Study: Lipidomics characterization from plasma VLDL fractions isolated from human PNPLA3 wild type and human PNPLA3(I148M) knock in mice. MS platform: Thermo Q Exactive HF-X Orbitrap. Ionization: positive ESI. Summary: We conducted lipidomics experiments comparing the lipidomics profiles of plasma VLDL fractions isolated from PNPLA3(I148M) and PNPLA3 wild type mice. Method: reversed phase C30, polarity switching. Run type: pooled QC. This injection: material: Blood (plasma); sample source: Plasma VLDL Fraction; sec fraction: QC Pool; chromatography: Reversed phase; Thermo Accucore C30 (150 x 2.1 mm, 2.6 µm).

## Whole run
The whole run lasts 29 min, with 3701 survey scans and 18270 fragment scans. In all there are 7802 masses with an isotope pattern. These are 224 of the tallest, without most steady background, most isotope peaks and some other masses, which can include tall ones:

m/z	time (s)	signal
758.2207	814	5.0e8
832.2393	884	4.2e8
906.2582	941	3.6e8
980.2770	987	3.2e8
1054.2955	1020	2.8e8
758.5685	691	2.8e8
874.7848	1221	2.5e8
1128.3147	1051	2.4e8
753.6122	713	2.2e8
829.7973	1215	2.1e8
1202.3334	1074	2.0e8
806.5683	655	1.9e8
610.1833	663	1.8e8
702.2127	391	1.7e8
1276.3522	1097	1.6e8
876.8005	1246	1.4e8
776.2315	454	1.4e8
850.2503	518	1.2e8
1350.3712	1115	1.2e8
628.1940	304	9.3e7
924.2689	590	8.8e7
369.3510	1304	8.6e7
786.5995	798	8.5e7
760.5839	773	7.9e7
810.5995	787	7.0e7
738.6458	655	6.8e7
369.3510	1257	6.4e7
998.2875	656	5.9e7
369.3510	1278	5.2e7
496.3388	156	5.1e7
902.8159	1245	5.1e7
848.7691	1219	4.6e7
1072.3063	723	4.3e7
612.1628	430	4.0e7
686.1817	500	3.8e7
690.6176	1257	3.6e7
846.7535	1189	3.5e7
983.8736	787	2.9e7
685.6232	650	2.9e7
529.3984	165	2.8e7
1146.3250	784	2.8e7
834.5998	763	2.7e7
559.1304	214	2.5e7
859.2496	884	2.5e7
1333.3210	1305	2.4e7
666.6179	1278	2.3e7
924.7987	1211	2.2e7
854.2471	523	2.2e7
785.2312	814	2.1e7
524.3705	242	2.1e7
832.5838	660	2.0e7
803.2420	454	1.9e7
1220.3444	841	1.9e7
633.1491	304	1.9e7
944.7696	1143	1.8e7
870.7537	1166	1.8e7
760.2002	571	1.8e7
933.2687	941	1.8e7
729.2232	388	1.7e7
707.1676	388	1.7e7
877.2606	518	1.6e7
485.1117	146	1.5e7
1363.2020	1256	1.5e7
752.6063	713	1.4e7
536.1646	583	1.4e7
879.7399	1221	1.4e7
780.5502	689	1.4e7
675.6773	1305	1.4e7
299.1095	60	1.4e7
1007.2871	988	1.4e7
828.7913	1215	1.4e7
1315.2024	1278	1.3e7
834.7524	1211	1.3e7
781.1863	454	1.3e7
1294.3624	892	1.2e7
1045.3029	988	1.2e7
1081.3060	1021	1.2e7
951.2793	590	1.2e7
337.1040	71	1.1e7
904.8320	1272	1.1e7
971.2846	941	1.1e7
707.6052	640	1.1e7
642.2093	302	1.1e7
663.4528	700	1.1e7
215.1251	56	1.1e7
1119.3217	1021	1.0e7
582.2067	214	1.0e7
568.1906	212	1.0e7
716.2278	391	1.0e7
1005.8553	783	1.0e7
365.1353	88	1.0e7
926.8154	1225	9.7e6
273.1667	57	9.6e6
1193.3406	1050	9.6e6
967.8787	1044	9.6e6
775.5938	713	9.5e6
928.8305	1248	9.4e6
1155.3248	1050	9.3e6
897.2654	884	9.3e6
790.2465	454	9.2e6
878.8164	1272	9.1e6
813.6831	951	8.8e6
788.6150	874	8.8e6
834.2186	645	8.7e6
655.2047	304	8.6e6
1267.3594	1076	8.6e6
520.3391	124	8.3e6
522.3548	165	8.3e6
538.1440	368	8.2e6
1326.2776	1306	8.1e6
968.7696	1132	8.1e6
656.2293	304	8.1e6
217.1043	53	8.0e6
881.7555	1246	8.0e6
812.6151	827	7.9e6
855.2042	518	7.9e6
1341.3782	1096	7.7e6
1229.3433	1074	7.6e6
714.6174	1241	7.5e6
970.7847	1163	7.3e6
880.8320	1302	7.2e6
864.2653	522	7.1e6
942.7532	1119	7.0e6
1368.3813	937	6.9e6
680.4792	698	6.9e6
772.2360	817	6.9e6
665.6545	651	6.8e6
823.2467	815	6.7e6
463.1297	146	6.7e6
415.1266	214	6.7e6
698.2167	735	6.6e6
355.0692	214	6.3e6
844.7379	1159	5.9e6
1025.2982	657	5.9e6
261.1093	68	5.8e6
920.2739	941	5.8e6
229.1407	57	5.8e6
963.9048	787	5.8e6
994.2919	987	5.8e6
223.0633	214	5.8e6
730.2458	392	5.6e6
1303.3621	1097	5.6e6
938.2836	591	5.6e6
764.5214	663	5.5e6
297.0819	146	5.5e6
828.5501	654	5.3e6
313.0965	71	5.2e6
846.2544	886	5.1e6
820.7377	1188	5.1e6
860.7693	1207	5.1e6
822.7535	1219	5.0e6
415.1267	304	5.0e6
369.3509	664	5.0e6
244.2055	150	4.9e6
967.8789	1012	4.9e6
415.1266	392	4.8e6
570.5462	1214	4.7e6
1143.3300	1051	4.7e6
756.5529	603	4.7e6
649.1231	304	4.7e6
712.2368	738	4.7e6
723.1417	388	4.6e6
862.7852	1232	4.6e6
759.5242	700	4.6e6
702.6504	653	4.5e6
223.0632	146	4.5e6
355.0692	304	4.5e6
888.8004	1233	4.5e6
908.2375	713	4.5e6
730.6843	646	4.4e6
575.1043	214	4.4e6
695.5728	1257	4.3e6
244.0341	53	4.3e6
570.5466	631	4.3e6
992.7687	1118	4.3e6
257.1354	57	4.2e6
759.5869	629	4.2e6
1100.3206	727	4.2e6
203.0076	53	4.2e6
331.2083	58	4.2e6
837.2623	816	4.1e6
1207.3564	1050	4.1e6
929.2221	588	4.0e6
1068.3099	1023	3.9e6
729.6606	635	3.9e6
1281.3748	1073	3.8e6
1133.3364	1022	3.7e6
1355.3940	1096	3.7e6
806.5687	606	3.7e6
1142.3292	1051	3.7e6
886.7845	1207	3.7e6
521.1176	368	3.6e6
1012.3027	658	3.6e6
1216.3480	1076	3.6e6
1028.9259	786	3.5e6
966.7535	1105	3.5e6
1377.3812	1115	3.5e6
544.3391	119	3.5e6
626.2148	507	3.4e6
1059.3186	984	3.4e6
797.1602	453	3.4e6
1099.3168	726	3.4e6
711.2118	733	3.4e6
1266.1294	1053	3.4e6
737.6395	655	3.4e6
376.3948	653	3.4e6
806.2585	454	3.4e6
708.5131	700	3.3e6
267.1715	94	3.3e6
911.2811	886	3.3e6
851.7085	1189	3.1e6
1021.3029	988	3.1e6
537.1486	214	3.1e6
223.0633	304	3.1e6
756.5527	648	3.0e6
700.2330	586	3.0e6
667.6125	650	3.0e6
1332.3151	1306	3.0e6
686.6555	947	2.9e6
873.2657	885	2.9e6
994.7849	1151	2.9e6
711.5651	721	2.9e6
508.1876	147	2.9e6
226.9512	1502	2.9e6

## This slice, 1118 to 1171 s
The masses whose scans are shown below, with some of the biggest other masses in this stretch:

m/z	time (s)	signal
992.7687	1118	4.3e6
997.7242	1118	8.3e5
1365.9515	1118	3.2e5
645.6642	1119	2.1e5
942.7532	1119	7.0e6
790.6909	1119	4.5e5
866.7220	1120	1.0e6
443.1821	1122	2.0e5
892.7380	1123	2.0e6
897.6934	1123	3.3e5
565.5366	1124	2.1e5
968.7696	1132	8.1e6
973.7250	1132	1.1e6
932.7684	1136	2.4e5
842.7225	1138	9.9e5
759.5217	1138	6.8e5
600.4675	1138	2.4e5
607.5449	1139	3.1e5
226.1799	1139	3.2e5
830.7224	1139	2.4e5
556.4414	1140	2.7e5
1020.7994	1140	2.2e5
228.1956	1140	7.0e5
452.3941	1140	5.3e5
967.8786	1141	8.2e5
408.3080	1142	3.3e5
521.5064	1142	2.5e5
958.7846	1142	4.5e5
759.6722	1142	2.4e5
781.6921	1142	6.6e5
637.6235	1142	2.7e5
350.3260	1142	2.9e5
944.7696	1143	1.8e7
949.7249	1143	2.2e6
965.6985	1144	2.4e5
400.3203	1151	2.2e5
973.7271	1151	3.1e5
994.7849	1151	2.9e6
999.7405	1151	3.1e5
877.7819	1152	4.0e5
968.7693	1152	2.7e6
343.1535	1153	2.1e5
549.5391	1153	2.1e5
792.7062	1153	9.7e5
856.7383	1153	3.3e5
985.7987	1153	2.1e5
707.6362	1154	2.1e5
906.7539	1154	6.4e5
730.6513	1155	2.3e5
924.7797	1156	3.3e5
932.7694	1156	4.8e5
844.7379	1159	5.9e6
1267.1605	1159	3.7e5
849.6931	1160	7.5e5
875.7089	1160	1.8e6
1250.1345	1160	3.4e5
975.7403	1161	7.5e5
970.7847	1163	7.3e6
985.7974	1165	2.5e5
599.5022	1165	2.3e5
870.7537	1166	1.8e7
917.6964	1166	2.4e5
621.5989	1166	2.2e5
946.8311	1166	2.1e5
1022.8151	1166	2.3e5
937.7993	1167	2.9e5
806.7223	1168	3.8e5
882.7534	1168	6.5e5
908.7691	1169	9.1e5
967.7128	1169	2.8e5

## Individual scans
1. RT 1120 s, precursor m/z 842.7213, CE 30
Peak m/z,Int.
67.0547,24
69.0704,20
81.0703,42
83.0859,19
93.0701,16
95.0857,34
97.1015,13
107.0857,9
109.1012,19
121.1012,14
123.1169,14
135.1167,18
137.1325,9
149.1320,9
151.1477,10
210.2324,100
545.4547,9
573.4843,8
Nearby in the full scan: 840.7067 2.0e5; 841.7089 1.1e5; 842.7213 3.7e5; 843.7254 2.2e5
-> Fragment formulas: 95.0857 C7H11+, 81.0703 C6H9+, 67.0547 C5H7+. Ion formula probably C53H96NO6+.

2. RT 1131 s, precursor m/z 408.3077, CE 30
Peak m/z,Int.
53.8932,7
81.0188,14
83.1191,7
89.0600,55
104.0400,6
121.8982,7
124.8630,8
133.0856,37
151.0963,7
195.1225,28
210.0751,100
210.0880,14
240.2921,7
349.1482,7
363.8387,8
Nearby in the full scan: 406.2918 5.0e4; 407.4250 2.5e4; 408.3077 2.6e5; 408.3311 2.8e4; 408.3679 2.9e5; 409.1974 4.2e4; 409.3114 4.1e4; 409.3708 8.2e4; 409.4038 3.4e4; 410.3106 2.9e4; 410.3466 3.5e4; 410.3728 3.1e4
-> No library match. No formula scored well. Low-mass fragments fit 133.0856 C6H13O3+, 89.0600 C4H9O2+. Commonly read as 133.0856 (polyethylene glycol unit), 89.0600 (polyethylene glycol unit), though other structures fit. The spectrum may be mixed.

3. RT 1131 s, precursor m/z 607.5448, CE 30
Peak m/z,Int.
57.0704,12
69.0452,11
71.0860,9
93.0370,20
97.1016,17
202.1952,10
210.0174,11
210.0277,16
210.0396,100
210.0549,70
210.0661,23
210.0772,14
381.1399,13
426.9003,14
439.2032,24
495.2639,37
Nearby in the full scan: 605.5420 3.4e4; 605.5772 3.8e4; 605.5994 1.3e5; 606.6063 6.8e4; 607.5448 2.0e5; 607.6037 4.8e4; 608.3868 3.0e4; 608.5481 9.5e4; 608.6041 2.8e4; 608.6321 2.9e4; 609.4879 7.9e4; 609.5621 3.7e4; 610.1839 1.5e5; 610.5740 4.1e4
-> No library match. No formula scored well. Low-mass fragments fit 97.1016 C7H13+, 71.0860 C5H11+, 69.0452 C3H5N2+, 57.0704 C4H9+.

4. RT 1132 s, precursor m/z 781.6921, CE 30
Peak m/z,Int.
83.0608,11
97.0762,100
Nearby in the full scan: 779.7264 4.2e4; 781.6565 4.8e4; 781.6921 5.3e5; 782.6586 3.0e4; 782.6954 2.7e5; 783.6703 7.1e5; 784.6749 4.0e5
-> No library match. No formula scored well. Low-mass fragments fit 97.0762 C5H9N2+, 83.0608 C4H7N2+.

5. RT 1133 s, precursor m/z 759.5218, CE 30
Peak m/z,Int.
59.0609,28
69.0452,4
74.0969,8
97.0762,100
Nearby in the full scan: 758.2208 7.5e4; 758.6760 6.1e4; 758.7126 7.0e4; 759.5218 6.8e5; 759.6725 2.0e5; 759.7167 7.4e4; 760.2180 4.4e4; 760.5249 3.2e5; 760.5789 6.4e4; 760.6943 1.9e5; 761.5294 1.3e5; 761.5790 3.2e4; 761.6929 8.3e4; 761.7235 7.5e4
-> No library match. Candidate ion formulas, none certain: C37H71N6O10+ 0.18. Low-mass fragments fit 97.0762 C5H9N2+, 74.0969 C4H12N+, 59.0609 C2H7N2+.

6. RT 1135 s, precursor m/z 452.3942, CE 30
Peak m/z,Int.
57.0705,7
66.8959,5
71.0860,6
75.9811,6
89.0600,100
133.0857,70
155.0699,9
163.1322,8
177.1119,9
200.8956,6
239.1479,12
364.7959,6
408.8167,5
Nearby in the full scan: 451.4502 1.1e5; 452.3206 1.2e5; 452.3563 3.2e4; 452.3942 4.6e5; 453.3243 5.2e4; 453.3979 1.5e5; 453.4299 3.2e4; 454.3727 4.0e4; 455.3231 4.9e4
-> Assigned ions: 163.1322 C8H19O3+, 155.0699 C8H11O3+. [M+NH4]+ of C24H50O6; a weak lead is CCCCCCCCCCCCCCOCCOCCOCCOCCOCCO or something close to it. Likely class: Organooxygen compounds.
Possible structures for C24H50O6 [M+NH4]+ (probability):
  0.42 CCCCCCCCCCCCCCOCCOCCOCCOCCOCCO
  0.58 other

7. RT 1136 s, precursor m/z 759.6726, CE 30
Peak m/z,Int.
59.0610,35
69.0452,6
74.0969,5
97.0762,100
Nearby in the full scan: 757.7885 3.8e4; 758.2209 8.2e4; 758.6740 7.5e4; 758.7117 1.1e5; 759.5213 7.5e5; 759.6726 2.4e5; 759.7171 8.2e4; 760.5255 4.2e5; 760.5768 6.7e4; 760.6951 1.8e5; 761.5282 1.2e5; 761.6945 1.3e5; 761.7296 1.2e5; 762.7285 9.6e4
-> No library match. No formula scored well. Low-mass fragments fit 97.0762 C5H9N2+, 69.0452 C3H5N2+. The spectrum may be mixed.

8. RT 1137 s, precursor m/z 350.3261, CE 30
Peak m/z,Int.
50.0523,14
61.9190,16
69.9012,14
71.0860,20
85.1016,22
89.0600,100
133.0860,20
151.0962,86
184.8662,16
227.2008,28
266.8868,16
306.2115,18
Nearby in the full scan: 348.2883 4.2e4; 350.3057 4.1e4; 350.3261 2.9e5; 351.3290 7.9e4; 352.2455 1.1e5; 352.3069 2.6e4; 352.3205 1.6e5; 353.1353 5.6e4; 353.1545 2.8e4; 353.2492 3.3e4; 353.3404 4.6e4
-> Assigned ions: 151.0962 C6H15O4+, 85.1016 C6H13+. [M+NH4]+ of C19H40O4; a weak lead is 2-[2-(2-tridecoxyethoxy)ethoxy]ethanol, CCCCCCCCCCCCCOCCOCCOCCO or something close to it. Likely class: Organooxygen compounds.
Possible structures for C19H40O4 [M+NH4]+ (probability):
  0.48 2-[2-(2-tridecoxyethoxy)ethoxy]ethanol, CCCCCCCCCCCCCOCCOCCOCCO
  0.52 other

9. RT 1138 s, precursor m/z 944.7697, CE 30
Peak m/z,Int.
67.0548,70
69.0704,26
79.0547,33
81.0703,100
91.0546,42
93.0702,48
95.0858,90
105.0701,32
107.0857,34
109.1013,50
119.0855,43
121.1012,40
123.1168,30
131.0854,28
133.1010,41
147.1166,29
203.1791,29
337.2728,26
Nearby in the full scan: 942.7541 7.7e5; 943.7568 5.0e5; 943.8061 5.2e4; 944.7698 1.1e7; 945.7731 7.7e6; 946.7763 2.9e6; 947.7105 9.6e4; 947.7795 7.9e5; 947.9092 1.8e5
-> Fragment formulas: 95.0858 C7H11+, 81.0703 C6H9+, 67.0548 C5H7+. Likely formula C61H98O6 ([M+NH4]+, ion C61H102NO6+).

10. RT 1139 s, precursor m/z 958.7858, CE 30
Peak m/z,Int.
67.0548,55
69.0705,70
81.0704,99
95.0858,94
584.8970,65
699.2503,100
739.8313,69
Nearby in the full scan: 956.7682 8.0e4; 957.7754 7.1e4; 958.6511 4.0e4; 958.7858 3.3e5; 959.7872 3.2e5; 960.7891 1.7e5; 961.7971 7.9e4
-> Fragment formulas: 95.0858 C7H11+, 81.0704 C6H9+, 69.0705 C5H9+. Ion formula probably C62H104NO6+.

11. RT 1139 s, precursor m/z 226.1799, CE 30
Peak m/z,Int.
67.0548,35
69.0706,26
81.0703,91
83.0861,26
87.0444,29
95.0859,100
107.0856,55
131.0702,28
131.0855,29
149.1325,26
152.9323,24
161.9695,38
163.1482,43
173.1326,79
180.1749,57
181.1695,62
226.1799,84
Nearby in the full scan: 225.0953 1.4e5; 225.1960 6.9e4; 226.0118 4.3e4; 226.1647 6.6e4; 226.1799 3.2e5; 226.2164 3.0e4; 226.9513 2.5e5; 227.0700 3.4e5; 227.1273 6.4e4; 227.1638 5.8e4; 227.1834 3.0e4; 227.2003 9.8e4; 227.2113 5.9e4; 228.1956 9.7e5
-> Ion formula C13H24NO2+; adduct and structure open.

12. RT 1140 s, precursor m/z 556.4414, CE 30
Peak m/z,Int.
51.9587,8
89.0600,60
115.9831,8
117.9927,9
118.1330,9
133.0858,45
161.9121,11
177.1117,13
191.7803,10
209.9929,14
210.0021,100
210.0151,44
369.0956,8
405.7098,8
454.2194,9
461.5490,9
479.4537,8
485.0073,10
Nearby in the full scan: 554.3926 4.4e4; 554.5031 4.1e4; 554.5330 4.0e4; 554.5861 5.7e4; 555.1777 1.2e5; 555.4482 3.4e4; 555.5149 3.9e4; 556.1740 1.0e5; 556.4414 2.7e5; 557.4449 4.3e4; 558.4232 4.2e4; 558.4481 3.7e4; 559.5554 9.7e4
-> Assigned ions: 177.1117 C8H17O4+, 133.0858 C6H13O3+, 89.0600 C4H9O2+. Likely formula C28H58O9 ([M+NH4]+, ion C28H62NO9+).

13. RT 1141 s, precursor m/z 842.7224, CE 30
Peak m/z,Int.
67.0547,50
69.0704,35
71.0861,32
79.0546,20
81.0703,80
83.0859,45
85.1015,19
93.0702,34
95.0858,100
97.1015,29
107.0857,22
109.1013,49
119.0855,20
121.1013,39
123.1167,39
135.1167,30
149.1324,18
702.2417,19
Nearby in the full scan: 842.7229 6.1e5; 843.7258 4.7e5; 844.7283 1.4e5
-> Ion formula probably C53H96NO6+.

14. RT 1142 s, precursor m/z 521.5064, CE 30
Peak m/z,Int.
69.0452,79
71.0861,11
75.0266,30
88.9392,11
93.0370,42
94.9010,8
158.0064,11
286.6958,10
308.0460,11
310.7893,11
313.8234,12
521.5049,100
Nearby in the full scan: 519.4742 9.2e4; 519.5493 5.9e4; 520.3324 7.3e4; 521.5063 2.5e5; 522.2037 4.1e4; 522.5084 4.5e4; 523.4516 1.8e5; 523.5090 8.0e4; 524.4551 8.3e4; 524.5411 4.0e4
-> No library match. No formula scored well. Low-mass fragments fit 71.0861 C5H11+, 69.0452 C3H5N2+.

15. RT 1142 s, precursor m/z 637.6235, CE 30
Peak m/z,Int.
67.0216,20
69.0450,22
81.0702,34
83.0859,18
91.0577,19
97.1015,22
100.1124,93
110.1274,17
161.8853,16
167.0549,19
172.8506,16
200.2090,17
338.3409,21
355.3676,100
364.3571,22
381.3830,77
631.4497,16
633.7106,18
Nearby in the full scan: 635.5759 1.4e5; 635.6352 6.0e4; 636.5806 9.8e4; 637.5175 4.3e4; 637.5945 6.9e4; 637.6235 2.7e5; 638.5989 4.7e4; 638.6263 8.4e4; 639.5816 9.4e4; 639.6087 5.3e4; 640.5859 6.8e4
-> Assigned product ions: 355.3676 C22H47N2O+, 100.1124 C6H14N+, 97.1015 C7H13+, 81.0702 C6H9+. Ion formula probably C40H81N2O3+.

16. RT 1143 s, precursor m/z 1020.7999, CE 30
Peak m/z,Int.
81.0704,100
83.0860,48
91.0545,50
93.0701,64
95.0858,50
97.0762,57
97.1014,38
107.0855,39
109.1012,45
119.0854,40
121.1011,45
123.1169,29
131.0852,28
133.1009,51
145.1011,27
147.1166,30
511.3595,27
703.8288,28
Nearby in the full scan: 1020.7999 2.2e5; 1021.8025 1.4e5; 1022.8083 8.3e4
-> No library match. No formula scored well. Low-mass fragments fit 133.1009 C10H13+, 97.0762 C5H9N2+, 93.0701 C7H9+, 91.0545 C7H7+, 81.0704 C6H9+. Commonly read as 91.0545 (benzyl or tropylium), though other structures fit.

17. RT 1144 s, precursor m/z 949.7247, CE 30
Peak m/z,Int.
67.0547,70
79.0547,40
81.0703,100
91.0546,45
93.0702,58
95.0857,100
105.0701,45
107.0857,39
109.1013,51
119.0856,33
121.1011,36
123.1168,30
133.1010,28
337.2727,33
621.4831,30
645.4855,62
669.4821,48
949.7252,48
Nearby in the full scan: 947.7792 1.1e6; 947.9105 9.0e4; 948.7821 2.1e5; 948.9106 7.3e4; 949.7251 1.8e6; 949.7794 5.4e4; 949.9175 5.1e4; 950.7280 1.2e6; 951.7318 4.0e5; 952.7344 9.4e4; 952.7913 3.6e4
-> Comes out with scan 9, and together they fit one molecule, C61H98O6, as [M+NH4]+ there and [M+Na]+ here. So this ion is probably C61H98NaO6+.

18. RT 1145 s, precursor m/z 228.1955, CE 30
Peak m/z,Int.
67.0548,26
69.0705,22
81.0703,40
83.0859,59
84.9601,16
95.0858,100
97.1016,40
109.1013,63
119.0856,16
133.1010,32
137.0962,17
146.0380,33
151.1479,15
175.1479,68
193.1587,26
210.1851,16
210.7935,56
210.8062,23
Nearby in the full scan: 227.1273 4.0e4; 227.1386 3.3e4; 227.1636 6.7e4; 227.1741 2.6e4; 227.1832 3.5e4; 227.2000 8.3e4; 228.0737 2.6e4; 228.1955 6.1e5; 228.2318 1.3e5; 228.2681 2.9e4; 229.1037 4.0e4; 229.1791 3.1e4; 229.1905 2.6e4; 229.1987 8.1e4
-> Assigned product ions: 175.1479 C13H19+, 109.1013 C8H13+, 95.0858 C7H11+, 83.0859 C6H11+. Ion formula C13H26NO2+; adduct and structure open. Likely class: Fatty Acyls.

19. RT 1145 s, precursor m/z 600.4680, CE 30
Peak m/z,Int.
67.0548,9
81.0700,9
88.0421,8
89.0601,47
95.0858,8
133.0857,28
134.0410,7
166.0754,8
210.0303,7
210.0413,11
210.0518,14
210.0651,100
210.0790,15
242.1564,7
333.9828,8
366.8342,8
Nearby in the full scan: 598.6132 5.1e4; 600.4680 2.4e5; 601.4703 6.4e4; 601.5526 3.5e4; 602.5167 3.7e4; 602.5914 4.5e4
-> Assigned product ions: 133.0857 C6H13O3+, 89.0601 C4H9O2+. Ion formula C30H66NO10+; adduct and structure open. Some main peaks are unassigned, so the spectrum may be mixed.

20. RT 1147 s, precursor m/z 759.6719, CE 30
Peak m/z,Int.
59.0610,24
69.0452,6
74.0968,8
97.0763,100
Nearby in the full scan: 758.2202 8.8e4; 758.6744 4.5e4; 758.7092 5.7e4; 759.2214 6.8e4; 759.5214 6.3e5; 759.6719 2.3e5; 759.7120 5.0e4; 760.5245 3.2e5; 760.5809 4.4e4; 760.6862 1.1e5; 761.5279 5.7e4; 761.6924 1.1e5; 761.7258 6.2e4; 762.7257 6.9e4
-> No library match. No formula scored well. Low-mass fragments fit 97.0763 C5H9N2+, 74.0968 C4H12N+, 69.0452 C3H5N2+. The spectrum may be mixed.

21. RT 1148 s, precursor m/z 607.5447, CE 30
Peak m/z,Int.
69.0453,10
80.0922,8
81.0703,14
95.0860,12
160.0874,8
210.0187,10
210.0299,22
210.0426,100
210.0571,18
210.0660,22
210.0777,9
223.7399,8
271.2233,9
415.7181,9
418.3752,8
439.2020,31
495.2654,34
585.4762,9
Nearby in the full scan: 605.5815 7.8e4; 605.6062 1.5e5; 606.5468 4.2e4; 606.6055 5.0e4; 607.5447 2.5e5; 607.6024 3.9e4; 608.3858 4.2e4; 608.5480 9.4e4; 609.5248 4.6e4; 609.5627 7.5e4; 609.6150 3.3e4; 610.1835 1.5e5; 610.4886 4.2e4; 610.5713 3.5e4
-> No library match. No formula scored well. Low-mass fragments fit 160.0874 C9H10N3+, 95.0860 C7H11+, 81.0703 C6H9+, 69.0453 C3H5N2+.

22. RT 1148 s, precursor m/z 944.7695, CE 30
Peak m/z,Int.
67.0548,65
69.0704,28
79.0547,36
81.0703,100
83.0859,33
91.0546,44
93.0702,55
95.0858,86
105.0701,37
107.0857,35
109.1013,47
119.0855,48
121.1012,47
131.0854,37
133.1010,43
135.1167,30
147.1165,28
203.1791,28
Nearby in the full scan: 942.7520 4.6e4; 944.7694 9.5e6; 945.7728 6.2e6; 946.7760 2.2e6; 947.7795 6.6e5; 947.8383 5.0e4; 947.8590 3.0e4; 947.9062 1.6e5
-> Assigned product ions: 95.0858 C7H11+, 81.0703 C6H9+, 67.0548 C5H7+. Likely formula C61H98O6 ([M+NH4]+, ion C61H102NO6+). Likely class: Glycerolipids.

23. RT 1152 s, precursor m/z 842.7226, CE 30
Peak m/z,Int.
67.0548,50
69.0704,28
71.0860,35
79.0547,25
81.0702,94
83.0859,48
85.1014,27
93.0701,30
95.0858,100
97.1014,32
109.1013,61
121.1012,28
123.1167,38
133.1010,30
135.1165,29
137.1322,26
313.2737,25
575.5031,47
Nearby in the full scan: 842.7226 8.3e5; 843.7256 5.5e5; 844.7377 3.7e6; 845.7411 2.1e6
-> Fragments: 575.5031 C37H67O4+, 109.1013 C8H13+, 95.0858 C7H11+, 83.0859 C6H11+, 81.0702 C6H9+, 67.0548 C5H7+. Level 3: TG 50:5 | C53H92O6 | [M+NH4]+.

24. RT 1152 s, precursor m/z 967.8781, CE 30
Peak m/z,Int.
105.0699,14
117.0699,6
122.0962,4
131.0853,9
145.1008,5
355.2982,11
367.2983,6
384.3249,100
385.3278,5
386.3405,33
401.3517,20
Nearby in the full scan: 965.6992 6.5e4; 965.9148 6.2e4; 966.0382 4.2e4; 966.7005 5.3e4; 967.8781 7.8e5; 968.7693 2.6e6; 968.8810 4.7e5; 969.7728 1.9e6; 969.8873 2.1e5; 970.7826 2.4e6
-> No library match. No formula scored well. Low-mass fragments fit 131.0853 C10H11+, 117.0699 C9H9+, 105.0699 C8H9+.

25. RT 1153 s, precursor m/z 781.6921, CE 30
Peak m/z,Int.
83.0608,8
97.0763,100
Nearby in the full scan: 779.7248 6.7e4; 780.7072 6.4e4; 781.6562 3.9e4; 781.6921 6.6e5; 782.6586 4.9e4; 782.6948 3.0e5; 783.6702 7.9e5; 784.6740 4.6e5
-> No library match. No formula scored well. Low-mass fragments fit 97.0763 C5H9N2+, 83.0608 C4H7N2+.

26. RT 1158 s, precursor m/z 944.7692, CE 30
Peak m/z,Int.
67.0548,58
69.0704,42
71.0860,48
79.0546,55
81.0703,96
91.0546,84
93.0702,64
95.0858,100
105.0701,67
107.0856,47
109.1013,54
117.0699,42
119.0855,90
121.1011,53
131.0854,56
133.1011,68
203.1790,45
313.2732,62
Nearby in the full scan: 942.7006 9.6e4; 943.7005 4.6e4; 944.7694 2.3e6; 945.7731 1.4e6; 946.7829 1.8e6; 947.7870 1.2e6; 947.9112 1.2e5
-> Fragments: 119.0855 C9H11+, 95.0858 C7H11+, 91.0546 C7H7+, 81.0703 C6H9+. Likely formula C61H98O6 ([M+NH4]+, ion C61H102NO6+). Likely class: Glycerolipids.

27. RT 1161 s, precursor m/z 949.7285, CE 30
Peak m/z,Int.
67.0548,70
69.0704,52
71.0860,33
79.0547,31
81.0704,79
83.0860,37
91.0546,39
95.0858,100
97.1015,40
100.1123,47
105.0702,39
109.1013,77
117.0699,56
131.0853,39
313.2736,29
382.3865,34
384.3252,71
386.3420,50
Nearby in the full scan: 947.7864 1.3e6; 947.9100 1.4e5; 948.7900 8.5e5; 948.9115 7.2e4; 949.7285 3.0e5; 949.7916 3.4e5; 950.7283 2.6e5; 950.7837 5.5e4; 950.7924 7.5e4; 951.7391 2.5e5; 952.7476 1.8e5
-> This mass peaks at the same time as that of scan 9, and together they fit one molecule, C61H98O6, as [M+NH4]+ there and [M+Na]+ here. Without that clue: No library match. No formula scored well. Low-mass fragments fit 117.0699 C9H9+, 109.1013 C8H13+, 95.0858 C7H11+, 81.0704 C6H9+, 69.0704 C5H9+. The spectrum may be mixed.

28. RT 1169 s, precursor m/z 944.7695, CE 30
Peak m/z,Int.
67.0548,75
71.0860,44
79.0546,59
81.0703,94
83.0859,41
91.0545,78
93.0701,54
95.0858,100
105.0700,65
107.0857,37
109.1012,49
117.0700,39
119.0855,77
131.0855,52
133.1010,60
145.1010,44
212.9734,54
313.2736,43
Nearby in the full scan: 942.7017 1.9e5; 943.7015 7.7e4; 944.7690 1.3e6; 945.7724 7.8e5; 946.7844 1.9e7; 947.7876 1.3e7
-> Assigned ions: 119.0855 C9H11+, 95.0858 C7H11+, 91.0545 C7H7+, 81.0703 C6H9+. Likely formula C61H98O6 ([M+NH4]+, ion C61H102NO6+). Likely class: Glycerolipids.

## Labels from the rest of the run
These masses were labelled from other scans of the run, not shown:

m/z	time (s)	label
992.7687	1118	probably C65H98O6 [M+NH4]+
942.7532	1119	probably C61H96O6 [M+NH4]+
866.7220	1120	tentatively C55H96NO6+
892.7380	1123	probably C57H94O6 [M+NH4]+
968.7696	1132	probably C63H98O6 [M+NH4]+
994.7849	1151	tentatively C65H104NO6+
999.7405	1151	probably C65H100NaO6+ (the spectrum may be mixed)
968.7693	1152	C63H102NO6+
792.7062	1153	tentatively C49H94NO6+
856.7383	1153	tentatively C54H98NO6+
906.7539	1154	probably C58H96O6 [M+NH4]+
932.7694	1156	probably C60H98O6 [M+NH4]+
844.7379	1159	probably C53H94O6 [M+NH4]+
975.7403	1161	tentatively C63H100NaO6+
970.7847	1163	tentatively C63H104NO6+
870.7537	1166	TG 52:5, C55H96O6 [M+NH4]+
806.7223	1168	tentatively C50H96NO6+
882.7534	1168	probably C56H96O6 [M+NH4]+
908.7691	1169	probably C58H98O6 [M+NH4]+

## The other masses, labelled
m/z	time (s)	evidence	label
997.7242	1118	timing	probably [M+Na]+ of the molecule that gives 992.7687 (C65H98O6)
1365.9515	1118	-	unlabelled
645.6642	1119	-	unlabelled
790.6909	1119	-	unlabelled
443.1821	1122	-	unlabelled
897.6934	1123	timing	probably [M+Na]+ of the molecule that gives 892.7380 (C57H94O6)
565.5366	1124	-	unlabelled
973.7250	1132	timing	probably [M+Na]+ of the molecule that gives 968.7696 (C63H98O6)
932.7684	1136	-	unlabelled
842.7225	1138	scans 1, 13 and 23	TG 50:5, C53H92O6 [M+NH4]+
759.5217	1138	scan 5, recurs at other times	unlabelled (perhaps background, or a peak's tail)
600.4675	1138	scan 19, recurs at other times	probably C30H66NO10+ (the spectrum may be mixed) (perhaps background, or a peak's tail)
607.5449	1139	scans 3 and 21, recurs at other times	unlabelled (perhaps background, or a peak's tail)
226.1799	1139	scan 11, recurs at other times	C13H24NO2+ (perhaps background, or a peak's tail)
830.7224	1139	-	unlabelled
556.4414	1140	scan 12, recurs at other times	probably C28H58O9 [M+NH4]+ (perhaps background, or a peak's tail)
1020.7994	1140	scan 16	unlabelled
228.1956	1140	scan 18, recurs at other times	C13H26NO2+ (perhaps background, or a peak's tail)
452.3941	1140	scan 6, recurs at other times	tentatively CCCCCCCCCCCCCCOCCOCCOCCOCCOCCO or an isomer, C24H50O6 [M+NH4]+, usually a lab contaminant (perhaps background, or a peak's tail)
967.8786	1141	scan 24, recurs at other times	unlabelled (perhaps background, or a peak's tail)
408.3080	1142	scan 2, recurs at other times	unlabelled (perhaps background, or a peak's tail)
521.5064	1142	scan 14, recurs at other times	unlabelled (perhaps background, or a peak's tail)
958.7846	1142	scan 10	tentatively C62H104NO6+
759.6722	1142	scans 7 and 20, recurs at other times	unlabelled (perhaps background, or a peak's tail)
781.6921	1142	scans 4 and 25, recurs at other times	unlabelled (perhaps background, or a peak's tail)
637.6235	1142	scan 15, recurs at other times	tentatively C40H81N2O3+ (perhaps background, or a peak's tail)
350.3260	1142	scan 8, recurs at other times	tentatively 2-[2-(2-tridecoxyethoxy)ethoxy]ethanol or an isomer, C19H40O4 [M+NH4]+, usually a lab contaminant (perhaps background, or a peak's tail)
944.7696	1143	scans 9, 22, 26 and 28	probably C61H98O6 [M+NH4]+
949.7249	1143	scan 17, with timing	probably [M+Na]+ of the molecule that gives 944.7696 (C61H98O6)
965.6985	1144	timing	probably [M+K]+ of the molecule that gives 944.7696 (C61H98O6)
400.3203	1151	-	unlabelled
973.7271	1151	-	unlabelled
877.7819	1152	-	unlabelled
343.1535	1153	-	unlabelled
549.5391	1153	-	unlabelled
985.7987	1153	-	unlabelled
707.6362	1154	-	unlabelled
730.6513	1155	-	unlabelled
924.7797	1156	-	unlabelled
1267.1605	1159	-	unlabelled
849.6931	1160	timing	probably [M+Na]+ of the molecule that gives 844.7379 (C53H94O6)
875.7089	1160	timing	probably [M+Na]+ of the molecule that gives 870.7537 (TG 52:5)
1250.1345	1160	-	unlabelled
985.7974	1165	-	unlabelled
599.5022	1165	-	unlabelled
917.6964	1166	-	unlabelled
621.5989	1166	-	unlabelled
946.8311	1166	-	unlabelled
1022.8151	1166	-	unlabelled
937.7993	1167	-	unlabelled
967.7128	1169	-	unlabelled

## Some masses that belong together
- At 1118 s, 2 masses probably come from one molecule, C65H98O6: 992.7687 [M+NH4]+ and 997.7242 [M+Na]+.
- At 1123 s, 2 masses probably come from one molecule, C57H94O6: 892.7380 [M+NH4]+ and 897.6934 [M+Na]+.
- At 1132 s, 2 masses probably come from one molecule, C63H98O6: 968.7696 [M+NH4]+ and 973.7250 [M+Na]+.
- At 1143 s, 3 masses probably come from one molecule, C61H98O6: 944.7696 [M+NH4]+, 949.7249 [M+Na]+ and 965.6985 [M+K]+.
- At 1159 s, 2 masses probably come from one molecule, C53H94O6: 844.7379 [M+NH4]+ and 849.6931 [M+Na]+.
- At 1166 s, 2 masses probably come from one molecule, TG 52:5 (C55H96O6): 870.7537 [M+NH4]+ and 875.7089 [M+Na]+.